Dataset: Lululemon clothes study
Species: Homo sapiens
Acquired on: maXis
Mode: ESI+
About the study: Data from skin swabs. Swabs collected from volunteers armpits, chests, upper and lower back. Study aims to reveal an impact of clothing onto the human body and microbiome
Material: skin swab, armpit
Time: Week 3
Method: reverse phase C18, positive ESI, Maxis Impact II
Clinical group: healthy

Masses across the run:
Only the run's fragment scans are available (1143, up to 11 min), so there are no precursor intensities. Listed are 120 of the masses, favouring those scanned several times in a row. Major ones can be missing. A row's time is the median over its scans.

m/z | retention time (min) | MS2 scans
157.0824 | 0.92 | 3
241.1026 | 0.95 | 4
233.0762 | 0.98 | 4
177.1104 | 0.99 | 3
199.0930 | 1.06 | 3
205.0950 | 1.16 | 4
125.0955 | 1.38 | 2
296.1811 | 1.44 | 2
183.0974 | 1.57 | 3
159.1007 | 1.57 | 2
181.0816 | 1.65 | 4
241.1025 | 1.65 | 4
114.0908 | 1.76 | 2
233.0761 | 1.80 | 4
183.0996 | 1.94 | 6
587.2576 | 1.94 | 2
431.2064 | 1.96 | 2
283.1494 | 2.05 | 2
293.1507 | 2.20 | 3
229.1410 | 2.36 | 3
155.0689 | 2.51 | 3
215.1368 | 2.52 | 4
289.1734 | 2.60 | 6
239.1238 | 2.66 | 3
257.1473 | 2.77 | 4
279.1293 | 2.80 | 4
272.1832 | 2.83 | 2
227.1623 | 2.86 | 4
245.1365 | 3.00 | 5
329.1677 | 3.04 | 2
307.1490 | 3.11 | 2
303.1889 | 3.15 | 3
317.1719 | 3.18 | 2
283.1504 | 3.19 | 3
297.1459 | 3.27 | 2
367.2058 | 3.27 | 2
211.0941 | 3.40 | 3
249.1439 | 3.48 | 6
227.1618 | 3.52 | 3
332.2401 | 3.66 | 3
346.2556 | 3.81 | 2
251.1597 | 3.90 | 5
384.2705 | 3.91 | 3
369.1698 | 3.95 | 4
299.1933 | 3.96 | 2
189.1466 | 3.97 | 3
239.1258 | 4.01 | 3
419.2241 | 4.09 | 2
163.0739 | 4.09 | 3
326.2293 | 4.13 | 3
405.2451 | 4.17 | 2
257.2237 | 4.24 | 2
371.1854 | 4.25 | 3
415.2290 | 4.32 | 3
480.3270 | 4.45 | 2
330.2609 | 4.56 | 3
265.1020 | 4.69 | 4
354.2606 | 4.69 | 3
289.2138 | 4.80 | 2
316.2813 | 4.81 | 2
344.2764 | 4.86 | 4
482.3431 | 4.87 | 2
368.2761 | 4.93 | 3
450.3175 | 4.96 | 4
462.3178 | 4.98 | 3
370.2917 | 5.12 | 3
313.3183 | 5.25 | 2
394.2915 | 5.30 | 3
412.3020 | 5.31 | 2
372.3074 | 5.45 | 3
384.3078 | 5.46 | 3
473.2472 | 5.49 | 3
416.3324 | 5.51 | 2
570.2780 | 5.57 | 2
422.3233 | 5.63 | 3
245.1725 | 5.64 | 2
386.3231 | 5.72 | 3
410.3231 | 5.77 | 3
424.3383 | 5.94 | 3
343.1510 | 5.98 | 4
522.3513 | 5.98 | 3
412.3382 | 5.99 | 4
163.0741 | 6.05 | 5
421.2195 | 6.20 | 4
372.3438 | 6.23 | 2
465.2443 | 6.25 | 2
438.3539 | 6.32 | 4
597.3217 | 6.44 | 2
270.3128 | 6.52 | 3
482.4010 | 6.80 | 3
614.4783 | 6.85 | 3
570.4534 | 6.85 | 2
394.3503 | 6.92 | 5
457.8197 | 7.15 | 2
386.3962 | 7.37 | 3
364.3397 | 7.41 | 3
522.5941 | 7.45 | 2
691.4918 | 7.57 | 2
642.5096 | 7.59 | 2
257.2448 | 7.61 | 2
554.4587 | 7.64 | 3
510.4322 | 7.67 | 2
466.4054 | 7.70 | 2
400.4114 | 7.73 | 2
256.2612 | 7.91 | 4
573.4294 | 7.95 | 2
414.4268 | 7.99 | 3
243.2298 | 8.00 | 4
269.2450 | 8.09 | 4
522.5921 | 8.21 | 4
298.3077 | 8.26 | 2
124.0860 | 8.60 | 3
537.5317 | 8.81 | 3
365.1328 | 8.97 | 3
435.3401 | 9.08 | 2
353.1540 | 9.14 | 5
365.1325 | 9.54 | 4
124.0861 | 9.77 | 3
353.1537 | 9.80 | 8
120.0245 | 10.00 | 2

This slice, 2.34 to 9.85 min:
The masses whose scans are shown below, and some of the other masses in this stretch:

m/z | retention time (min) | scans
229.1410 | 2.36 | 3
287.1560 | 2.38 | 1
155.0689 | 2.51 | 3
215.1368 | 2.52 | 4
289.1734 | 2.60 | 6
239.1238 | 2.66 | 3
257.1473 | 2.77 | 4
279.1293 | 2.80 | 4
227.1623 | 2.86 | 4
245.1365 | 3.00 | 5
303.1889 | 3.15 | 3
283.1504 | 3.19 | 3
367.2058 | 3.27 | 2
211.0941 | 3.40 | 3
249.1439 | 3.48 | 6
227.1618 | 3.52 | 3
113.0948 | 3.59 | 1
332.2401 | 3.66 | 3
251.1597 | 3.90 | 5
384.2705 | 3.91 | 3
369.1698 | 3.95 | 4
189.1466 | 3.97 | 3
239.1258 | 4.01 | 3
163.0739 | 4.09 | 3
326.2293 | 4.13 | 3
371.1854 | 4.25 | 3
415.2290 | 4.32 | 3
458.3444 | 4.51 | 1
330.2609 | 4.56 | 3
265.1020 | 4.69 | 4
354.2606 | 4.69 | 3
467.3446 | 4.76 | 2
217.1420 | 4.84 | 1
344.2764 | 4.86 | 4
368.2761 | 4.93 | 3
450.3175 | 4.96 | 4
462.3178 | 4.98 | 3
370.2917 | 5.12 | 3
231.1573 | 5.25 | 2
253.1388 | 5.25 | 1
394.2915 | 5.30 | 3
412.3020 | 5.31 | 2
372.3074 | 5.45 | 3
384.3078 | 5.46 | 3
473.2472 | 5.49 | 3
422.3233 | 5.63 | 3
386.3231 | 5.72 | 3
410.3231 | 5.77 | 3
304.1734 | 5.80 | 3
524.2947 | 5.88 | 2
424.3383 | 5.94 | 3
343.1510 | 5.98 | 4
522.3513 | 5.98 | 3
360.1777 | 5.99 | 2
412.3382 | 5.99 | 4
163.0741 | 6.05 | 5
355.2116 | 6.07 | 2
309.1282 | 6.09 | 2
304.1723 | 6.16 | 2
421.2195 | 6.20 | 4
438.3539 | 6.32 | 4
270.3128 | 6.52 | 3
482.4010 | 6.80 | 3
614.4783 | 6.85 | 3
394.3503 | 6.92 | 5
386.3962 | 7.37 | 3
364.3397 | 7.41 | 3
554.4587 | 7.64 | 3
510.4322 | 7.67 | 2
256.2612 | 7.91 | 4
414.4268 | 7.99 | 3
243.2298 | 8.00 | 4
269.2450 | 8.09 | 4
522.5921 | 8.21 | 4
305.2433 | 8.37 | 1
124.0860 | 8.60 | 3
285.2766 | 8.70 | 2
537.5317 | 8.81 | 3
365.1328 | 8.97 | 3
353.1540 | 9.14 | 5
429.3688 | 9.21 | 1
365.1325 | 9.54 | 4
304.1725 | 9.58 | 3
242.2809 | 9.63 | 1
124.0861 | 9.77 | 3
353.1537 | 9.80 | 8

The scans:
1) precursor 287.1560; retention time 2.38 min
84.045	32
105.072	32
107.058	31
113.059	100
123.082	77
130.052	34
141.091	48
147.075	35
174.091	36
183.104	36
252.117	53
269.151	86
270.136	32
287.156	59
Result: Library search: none. Formula: undetermined. Losses from the precursor: H2O + NH3 to 252.117. By mass alone: 147.075 C5H11N2O3+, 84.045 C4H6NO+. Possible markers: 84.045 (glutamate or glutamine fragment).

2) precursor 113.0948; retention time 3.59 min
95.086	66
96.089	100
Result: Composition C7H13O+; not identified further. Possibly formed in the source.

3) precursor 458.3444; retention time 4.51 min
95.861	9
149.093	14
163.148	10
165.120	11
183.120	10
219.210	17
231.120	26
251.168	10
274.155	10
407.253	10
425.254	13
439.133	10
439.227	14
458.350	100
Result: Tentative composition C25H48NO6+. The call may need more than this one scan.

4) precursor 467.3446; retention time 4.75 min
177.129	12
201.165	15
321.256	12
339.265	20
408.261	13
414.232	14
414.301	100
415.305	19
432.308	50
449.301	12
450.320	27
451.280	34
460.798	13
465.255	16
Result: Likely glycodeoxycholic acid, CC(CCC(=O)NCC(=O)O)C1CCC2C3CCC4CC(O)CCC4(C)C3CC(O)C12C or a close isomer (C26H43NO5, [M+NH4]+).
Peak assignments:
450.320 C26H44NO5+ (NH3 lost)
432.308 C26H42NO4+ (H2O + NH3 lost)
414.301 C26H40NO3+ (2 H2O + NH3 lost)
201.165 C15H21+
177.129 C12H17O+
Possible structures for C26H43NO5 [M+NH4]+ (probability):
35% glycodeoxycholic acid, CC(CCC(=O)NCC(=O)O)C1CCC2C3CCC4CC(O)CCC4(C)C3CC(O)C12C
12% Glycohyodeoxycholic acid, CC(CCC(=O)NCC(=O)O)C1CCC2C3CC(O)C4CC(O)CCC4(C)C3CCC12C
53% none of these

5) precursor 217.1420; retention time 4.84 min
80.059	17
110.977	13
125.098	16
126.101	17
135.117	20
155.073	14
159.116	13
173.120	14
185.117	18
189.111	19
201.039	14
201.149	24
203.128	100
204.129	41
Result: Tentative composition C14H18NO+. The selected precursor is its M+1 isotope peak.

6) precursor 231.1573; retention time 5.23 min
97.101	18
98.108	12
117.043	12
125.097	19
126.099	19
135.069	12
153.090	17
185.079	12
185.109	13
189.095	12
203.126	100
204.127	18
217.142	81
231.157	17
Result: [M+H]+ of C12H22O4; best candidate, uncertain: 9-O-ethyl 1-O-methyl nonanedioate, CCOC(=O)CCCCCCCC(=O)OC.
Peak assignments:
231.157 precursor
217.142 C11H21O4+ (CH2 lost)
203.126 C10H19O4+ (C2H4 lost)
153.090 C9H13O2+
125.097 C8H13O+
97.101 C7H13+
Possible structures for C12H22O4 [M+H]+ (probability):
58% 9-O-ethyl 1-O-methyl nonanedioate, CCOC(=O)CCCCCCCC(=O)OC
42% none of these

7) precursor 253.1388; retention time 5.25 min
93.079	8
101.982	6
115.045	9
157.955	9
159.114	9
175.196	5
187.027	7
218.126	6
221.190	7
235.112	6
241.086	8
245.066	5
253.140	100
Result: Comes out with scan 6, and the two masses fit one molecule, C12H22O4, as [M+H]+ there and [M+Na]+ here. That would make the ion C12H22NaO4+.

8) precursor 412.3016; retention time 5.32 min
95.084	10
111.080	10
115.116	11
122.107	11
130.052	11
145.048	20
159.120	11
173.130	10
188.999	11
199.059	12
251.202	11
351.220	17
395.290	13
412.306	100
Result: Tentative composition C23H42NO5+. The call may need more than this one scan.

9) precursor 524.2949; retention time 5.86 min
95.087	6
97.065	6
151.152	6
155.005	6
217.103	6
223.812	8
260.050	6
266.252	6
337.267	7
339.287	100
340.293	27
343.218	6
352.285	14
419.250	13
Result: Ion C24H47NO9P+, likely [M+H]+ of C24H46NO9P; structure open. Likely class: Glycerophospholipids.
Peak assignments:
352.285 C21H38NO3+
339.287 C21H39O3+
217.103 C17H13+
97.065 C6H9O+
95.087 C7H11+

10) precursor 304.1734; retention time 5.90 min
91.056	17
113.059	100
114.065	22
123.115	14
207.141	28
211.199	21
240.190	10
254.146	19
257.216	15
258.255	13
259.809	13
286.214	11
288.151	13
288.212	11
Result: Tentative composition C14H26NO6+. This scan alone may not settle the call. Much of the strong signal is not assigned to this ion.

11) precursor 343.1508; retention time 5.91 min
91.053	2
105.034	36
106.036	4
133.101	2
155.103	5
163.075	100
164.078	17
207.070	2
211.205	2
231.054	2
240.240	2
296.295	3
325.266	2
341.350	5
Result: [M+H]+ of C20H22O5; best candidate, uncertain: Di(propylene glycol) dibenzoate, CC(COCC(C)OC(=O)c1ccccc1)OC(=O)c1ccccc1. This scan alone may not settle the call.
Peak assignments:
163.075 C10H11O2+
105.034 C7H5O+
Possible structures for C20H22O5 [M+H]+ (probability):
59% Di(propylene glycol) dibenzoate, CC(COCC(C)OC(=O)c1ccccc1)OC(=O)c1ccccc1
8% 2-(2-benzoyloxypropoxy)propyl benzoate, CC(COC(=O)c1ccccc1)OCC(C)OC(=O)c1ccccc1
4% 3-(3-benzoyloxypropoxy)propyl benzoate, O=C(OCCCOCCCOC(=O)c1ccccc1)c1ccccc1
29% none of these

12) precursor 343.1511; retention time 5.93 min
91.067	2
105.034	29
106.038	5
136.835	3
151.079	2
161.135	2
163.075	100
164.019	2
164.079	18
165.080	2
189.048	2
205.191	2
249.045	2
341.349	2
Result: [M+H]+ of C20H22O5; best candidate, uncertain: Di(propylene glycol) dibenzoate, CC(COCC(C)OC(=O)c1ccccc1)OC(=O)c1ccccc1. This scan alone may not settle the call.
Peak assignments:
163.075 C10H11O2+
105.034 C7H5O+
Possible structures for C20H22O5 [M+H]+ (probability):
56% Di(propylene glycol) dibenzoate, CC(COCC(C)OC(=O)c1ccccc1)OC(=O)c1ccccc1
6% 2-(2-benzoyloxypropoxy)propyl benzoate, CC(COC(=O)c1ccccc1)OCC(C)OC(=O)c1ccccc1
5% 3-(3-benzoyloxypropoxy)propyl benzoate, O=C(OCCCOCCCOC(=O)c1ccccc1)c1ccccc1
33% none of these

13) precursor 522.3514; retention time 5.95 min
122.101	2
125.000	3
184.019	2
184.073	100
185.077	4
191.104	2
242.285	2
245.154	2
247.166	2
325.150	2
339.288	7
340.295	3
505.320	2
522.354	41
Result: Tentative composition C26H53NO7P+. Likely class: Glycerophospholipids.
Peak assignments:
522.354 precursor
339.288 C21H39O3+
184.073 C5H15NO4P+

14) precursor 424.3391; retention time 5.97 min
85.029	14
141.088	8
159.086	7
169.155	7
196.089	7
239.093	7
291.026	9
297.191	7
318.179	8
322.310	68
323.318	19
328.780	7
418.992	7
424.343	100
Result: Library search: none. Ranked ion formulas (unconfirmed): C25H46NO4+ 0.16.

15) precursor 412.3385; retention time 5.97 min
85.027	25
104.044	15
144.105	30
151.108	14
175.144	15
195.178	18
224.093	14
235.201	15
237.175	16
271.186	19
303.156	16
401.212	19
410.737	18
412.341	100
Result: Tentative composition C24H46NO4+. This scan alone may not settle the call. Much of the strong signal is not assigned to this ion.

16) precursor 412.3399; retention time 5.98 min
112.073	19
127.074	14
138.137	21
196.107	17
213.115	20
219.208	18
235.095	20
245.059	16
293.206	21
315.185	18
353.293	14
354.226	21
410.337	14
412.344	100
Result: Tentative composition C24H46NO4+. This scan alone may not settle the call. Much of the strong signal is not assigned to this ion.

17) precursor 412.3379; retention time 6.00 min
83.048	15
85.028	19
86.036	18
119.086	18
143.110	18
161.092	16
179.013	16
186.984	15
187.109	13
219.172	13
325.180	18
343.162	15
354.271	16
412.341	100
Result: Tentative composition C24H46NO4+. This scan alone may not settle the call.

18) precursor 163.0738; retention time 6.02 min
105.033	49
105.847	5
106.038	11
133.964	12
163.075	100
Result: Tentative composition C10H11O2+.
Peak assignments:
163.075 precursor
105.033 C7H5O+ (C3H6O lost)
Possible structures for C10H10O2 [M+H]+ (probability):
34% Benzoylacetone, CC(=O)CC(=O)c1ccccc1
4% Allyl benzoate, C=CCOC(=O)c1ccccc1
62% none of these

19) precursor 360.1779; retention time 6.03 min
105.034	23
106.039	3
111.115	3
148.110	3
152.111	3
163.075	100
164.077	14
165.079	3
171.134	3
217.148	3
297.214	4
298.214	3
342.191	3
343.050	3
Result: Elutes with scan 11, and together they fit one molecule, C20H22O5, as [M+H]+ there and [M+NH4]+ here. [M+NH4]+ of C20H22O5; best candidate, uncertain: Di(propylene glycol) dibenzoate, CC(COCC(C)OC(=O)c1ccccc1)OC(=O)c1ccccc1.
Peak assignments:
163.075 C10H11O2+
105.034 C7H5O+
Possible structures for C20H22O5 [M+NH4]+ (probability):
59% Di(propylene glycol) dibenzoate, CC(COCC(C)OC(=O)c1ccccc1)OC(=O)c1ccccc1
14% 2-(2-benzoyloxypropoxy)propyl benzoate, CC(COC(=O)c1ccccc1)OCC(C)OC(=O)c1ccccc1
6% 2-(1-benzoyloxypropan-2-yloxy)propyl benzoate, CC(COC(=O)c1ccccc1)OC(C)COC(=O)c1ccccc1
4% 3-(3-benzoyloxypropoxy)propyl benzoate, O=C(OCCCOCCCOC(=O)c1ccccc1)c1ccccc1
17% none of these

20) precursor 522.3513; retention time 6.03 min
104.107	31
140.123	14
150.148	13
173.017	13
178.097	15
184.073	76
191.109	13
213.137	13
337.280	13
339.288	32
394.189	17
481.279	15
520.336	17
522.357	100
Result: Composition C26H53NO7P+; not identified further. This scan alone may not settle the call.
Peak assignments:
522.357 precursor
339.288 C21H39O3+
184.073 C5H15NO4P+
104.107 C5H14NO+

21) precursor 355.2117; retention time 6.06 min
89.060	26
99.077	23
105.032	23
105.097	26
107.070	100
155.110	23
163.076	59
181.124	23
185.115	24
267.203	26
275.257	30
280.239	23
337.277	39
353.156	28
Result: Tentative composition C16H35O6S+. This scan alone may not settle the call. Much of the strong signal is not assigned to this ion.

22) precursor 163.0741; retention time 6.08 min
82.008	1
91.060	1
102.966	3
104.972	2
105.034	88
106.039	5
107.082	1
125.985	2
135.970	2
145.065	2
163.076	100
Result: Composition C10H11O2+; not identified further. This scan alone may not settle the call.
Peak assignments:
163.076 precursor
105.034 C7H5O+ (C3H6O lost)
Possible structures for C10H10O2 [M+H]+ (probability):
37% Benzoylacetone, CC(=O)CC(=O)c1ccccc1
16% Allyl benzoate, C=CCOC(=O)c1ccccc1
47% none of these

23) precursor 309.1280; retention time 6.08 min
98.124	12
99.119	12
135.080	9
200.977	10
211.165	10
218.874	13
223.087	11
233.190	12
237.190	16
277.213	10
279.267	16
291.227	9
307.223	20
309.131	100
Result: Tentative composition C14H22NaO6+. Another ion of the same compound would help confirm this.

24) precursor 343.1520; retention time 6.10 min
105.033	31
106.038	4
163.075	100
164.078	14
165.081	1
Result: [M+H]+ of C20H22O5; best candidate, uncertain: Di(propylene glycol) dibenzoate, CC(COCC(C)OC(=O)c1ccccc1)OC(=O)c1ccccc1. Likely class: Benzene and substituted derivatives.
Peak assignments:
163.075 C10H11O2+
105.033 C7H5O+
Possible structures for C20H22O5 [M+H]+ (probability):
61% Di(propylene glycol) dibenzoate, CC(COCC(C)OC(=O)c1ccccc1)OC(=O)c1ccccc1
11% 2-(2-benzoyloxypropoxy)propyl benzoate, CC(COC(=O)c1ccccc1)OCC(C)OC(=O)c1ccccc1
10% 3-(3-benzoyloxypropoxy)propyl benzoate, O=C(OCCCOCCCOC(=O)c1ccccc1)c1ccccc1
9% 2-(1-benzoyloxypropan-2-yloxy)propyl benzoate, CC(COC(=O)c1ccccc1)OC(C)COC(=O)c1ccccc1
9% none of these

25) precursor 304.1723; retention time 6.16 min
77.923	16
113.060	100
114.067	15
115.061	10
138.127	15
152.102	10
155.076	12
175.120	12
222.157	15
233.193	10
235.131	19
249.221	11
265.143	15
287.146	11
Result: Ion C14H26NO6+, likely [M+NH4]+ of C14H22O6; structure open. This scan alone may not settle the call.
Peak assignments:
287.146 C14H23O6+ (NH3 lost)
113.060 C6H9O2+
Possible structures for C14H22O6 [M+NH4]+ (probability):
36% C=C(C)C(=O)OCCOCCOCCOC(=O)C(=C)C
3% CC=CC(=O)OCCOCCOCCOC(=O)C=CC
61% none of these

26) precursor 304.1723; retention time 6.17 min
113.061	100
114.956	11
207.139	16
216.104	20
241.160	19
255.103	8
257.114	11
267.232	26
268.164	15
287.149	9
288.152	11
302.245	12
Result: Ion C14H26NO6+, likely [M+NH4]+ of C14H22O6; structure open. This scan alone may not settle the call.
Peak assignments:
287.149 C14H23O6+ (NH3 lost)
216.104 C13H14NO2+
207.139 C13H19O2+
113.061 C6H9O2+
Possible structures for C14H22O6 [M+NH4]+ (probability):
36% C=C(C)C(=O)OCCOCCOCCOC(=O)C(=C)C
3% CC=CC(=O)OCCOCCOCCOC(=O)C=CC
61% none of these

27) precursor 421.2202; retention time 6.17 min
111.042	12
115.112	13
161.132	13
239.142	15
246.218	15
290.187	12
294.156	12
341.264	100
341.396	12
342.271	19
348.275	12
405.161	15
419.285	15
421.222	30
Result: Ion C18H38NaO7S+, likely [M+Na]+ of C18H38O7S; structure open. This scan alone may not settle the call.
Peak assignments:
421.222 precursor
341.264 C18H38NaO4+ (SO3 lost)
161.132 C12H17+
115.112 C7H15O+
111.042 C4H8NaO2+
Possible structures for C18H38O7S [M+Na]+ (probability):
33% 2-[2-(2-dodecoxyethoxy)ethoxy]ethyl hydrogen sulfate, CCCCCCCCCCCCOCCOCCOCCOS(=O)(=O)O
67% none of these

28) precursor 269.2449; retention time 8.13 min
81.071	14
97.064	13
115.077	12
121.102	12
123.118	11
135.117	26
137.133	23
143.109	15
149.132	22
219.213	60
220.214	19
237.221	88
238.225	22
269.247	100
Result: Composition C17H33O2+; not identified further.
Peak assignments:
269.247 precursor
237.221 C16H29O+ (CH4O lost)
219.213 C16H27+
137.133 C10H17+
135.117 C10H15+
123.118 C9H15+
121.102 C9H13+
115.077 C6H11O2+
97.064 C6H9O+
81.071 C6H9+

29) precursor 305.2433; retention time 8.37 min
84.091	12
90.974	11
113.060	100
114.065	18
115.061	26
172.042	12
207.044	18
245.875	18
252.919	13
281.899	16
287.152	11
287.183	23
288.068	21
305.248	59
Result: Tentative composition C18H34NaO2+. Another ion of the same compound would help confirm this.

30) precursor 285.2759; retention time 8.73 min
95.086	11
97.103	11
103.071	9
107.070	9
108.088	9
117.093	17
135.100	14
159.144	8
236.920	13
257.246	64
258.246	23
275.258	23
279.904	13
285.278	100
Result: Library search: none. Formula: undetermined. Losses from the precursor: C2H4 to 257.246.

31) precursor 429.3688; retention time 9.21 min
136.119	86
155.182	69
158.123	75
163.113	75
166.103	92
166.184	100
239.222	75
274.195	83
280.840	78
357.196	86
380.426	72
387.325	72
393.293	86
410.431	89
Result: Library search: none. Formula: undetermined. Losses from the precursor: C3H6 to 387.325.

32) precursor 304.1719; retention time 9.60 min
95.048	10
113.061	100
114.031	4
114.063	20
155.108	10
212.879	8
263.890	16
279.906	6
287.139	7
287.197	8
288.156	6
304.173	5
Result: Ion C14H26NO6+, likely [M+NH4]+ of C14H22O6; structure open. This scan alone may not settle the call.
Peak assignments:
304.173 precursor
155.108 C9H15O2+
113.061 C6H9O2+
95.048 C6H7O+
Possible structures for C14H22O6 [M+NH4]+ (probability):
36% C=C(C)C(=O)OCCOCCOCCOC(=O)C(=C)C
3% CC=CC(=O)OCCOCCOCCOC(=O)C=CC
61% none of these

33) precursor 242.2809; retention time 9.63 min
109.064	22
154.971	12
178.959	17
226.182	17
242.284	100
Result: Tentative composition C16H36N+. This scan alone may not settle the call.

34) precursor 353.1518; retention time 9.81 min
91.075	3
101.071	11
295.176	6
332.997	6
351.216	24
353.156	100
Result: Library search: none. Formula: undetermined. By mass alone: 101.071 C4H9N2O+, 91.075 C4H11O2+.

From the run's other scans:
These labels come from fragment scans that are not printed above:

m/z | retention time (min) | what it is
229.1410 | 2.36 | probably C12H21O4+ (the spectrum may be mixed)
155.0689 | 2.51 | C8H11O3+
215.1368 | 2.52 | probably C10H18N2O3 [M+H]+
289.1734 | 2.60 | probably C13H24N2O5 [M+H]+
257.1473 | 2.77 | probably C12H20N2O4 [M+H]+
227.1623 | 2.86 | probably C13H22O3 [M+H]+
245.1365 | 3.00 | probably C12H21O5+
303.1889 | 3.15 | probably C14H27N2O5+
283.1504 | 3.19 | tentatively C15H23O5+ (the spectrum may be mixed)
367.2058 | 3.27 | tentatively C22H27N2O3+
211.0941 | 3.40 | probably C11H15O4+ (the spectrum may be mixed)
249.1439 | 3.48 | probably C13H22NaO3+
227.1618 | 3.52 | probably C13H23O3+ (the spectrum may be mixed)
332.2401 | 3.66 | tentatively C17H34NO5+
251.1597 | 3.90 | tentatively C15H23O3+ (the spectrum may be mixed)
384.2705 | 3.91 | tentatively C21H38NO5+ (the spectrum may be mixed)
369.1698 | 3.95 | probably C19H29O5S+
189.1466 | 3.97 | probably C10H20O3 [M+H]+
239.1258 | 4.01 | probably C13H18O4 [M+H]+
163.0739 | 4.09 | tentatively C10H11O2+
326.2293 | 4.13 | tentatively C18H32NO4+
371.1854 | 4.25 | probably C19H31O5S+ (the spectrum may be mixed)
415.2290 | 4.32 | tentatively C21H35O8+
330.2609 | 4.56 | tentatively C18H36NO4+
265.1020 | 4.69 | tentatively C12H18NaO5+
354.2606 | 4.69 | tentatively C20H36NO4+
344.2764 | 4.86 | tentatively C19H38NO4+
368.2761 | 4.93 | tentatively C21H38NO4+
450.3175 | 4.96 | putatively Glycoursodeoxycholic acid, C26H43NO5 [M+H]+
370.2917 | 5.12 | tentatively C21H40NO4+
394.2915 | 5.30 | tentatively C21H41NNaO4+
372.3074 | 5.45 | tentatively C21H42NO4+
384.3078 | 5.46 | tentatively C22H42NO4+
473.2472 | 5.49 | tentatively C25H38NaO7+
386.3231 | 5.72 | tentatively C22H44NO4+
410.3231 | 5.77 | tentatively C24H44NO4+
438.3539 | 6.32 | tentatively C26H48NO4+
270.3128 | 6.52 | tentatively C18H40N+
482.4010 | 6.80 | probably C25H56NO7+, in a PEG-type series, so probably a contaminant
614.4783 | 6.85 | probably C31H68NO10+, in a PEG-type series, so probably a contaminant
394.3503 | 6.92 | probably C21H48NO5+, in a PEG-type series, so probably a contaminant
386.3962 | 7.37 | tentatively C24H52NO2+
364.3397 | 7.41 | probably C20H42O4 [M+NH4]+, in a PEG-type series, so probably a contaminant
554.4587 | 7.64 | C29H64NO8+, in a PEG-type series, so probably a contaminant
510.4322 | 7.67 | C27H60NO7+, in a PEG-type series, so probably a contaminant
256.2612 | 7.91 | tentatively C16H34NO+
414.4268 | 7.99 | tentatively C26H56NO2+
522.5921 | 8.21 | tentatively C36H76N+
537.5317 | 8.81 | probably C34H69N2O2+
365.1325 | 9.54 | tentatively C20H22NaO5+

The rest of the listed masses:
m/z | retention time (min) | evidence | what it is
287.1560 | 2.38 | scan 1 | not assigned
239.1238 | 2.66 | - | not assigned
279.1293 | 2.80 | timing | probably [M+Na]+ of the molecule that gives 257.1473 (C12H20N2O4)
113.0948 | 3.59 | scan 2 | probably C7H13O+
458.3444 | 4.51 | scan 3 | tentatively C25H48NO6+
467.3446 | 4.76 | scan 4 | likely glycodeoxycholic acid or an isomer, C26H43NO5 [M+NH4]+
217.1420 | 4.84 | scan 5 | perhaps an isotope peak of C14H18NO+
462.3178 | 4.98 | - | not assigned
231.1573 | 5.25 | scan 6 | tentatively 9-O-ethyl 1-O-methyl nonanedioate, C12H22O4 [M+H]+
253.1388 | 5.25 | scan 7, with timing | probably [M+Na]+ of the molecule that gives 231.1573 (tentatively 9-O-ethyl 1-O-methyl nonanedioate)
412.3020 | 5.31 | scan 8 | tentatively C23H42NO5+
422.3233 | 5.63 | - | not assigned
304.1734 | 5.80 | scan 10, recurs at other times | tentatively C14H26NO6+ (the spectrum may be mixed) (perhaps background, or a peak's tail)
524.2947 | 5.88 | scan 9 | probably C24H46NO9P [M+H]+
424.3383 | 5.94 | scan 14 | not assigned
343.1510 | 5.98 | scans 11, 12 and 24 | tentatively Di(propylene glycol) dibenzoate, C20H22O5 [M+H]+, usually a lab contaminant
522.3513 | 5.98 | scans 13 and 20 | tentatively C26H53NO7P+
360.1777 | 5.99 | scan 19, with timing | probably [M+NH4]+ of the molecule that gives 343.1510 (tentatively Di(propylene glycol) dibenzoate), usually a lab contaminant
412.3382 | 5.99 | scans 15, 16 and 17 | tentatively C24H46NO4+ (the spectrum may be mixed)
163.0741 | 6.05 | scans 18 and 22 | tentatively C10H11O2+
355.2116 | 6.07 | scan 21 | tentatively C16H35O6S+ (the spectrum may be mixed)
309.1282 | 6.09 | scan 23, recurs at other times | tentatively C14H22NaO6+ (perhaps background, or a peak's tail)
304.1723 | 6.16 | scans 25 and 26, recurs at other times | probably C14H22O6 [M+NH4]+ (perhaps background, or a peak's tail)
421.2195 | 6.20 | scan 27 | probably C18H38O7S [M+Na]+
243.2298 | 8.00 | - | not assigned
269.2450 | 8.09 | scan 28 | C17H33O2+
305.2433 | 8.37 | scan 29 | tentatively C18H34NaO2+
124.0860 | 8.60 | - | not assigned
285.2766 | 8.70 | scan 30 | not assigned
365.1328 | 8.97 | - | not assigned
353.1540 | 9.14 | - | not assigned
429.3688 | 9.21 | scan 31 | not assigned
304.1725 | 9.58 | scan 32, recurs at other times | probably C14H22O6 [M+NH4]+ (perhaps background, or a peak's tail)
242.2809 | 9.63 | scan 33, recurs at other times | tentatively C16H36N+ (perhaps background, or a peak's tail)
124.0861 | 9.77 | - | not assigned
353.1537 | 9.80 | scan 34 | not assigned

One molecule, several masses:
- At 2.77 min, 2 masses probably come from one molecule, C12H20N2O4: 257.1473 [M+H]+ and 279.1293 [M+Na]+.
- At 5.25 min, 2 masses probably come from one molecule, tentatively 9-O-ethyl 1-O-methyl nonanedioate (C12H22O4): 231.1573 [M+H]+ and 253.1388 [M+Na]+.
- At 5.98 min, 2 masses probably come from one molecule, tentatively Di(propylene glycol) dibenzoate (C20H22O5), usually a lab contaminant: 343.1510 [M+H]+ and 360.1777 [M+NH4]+.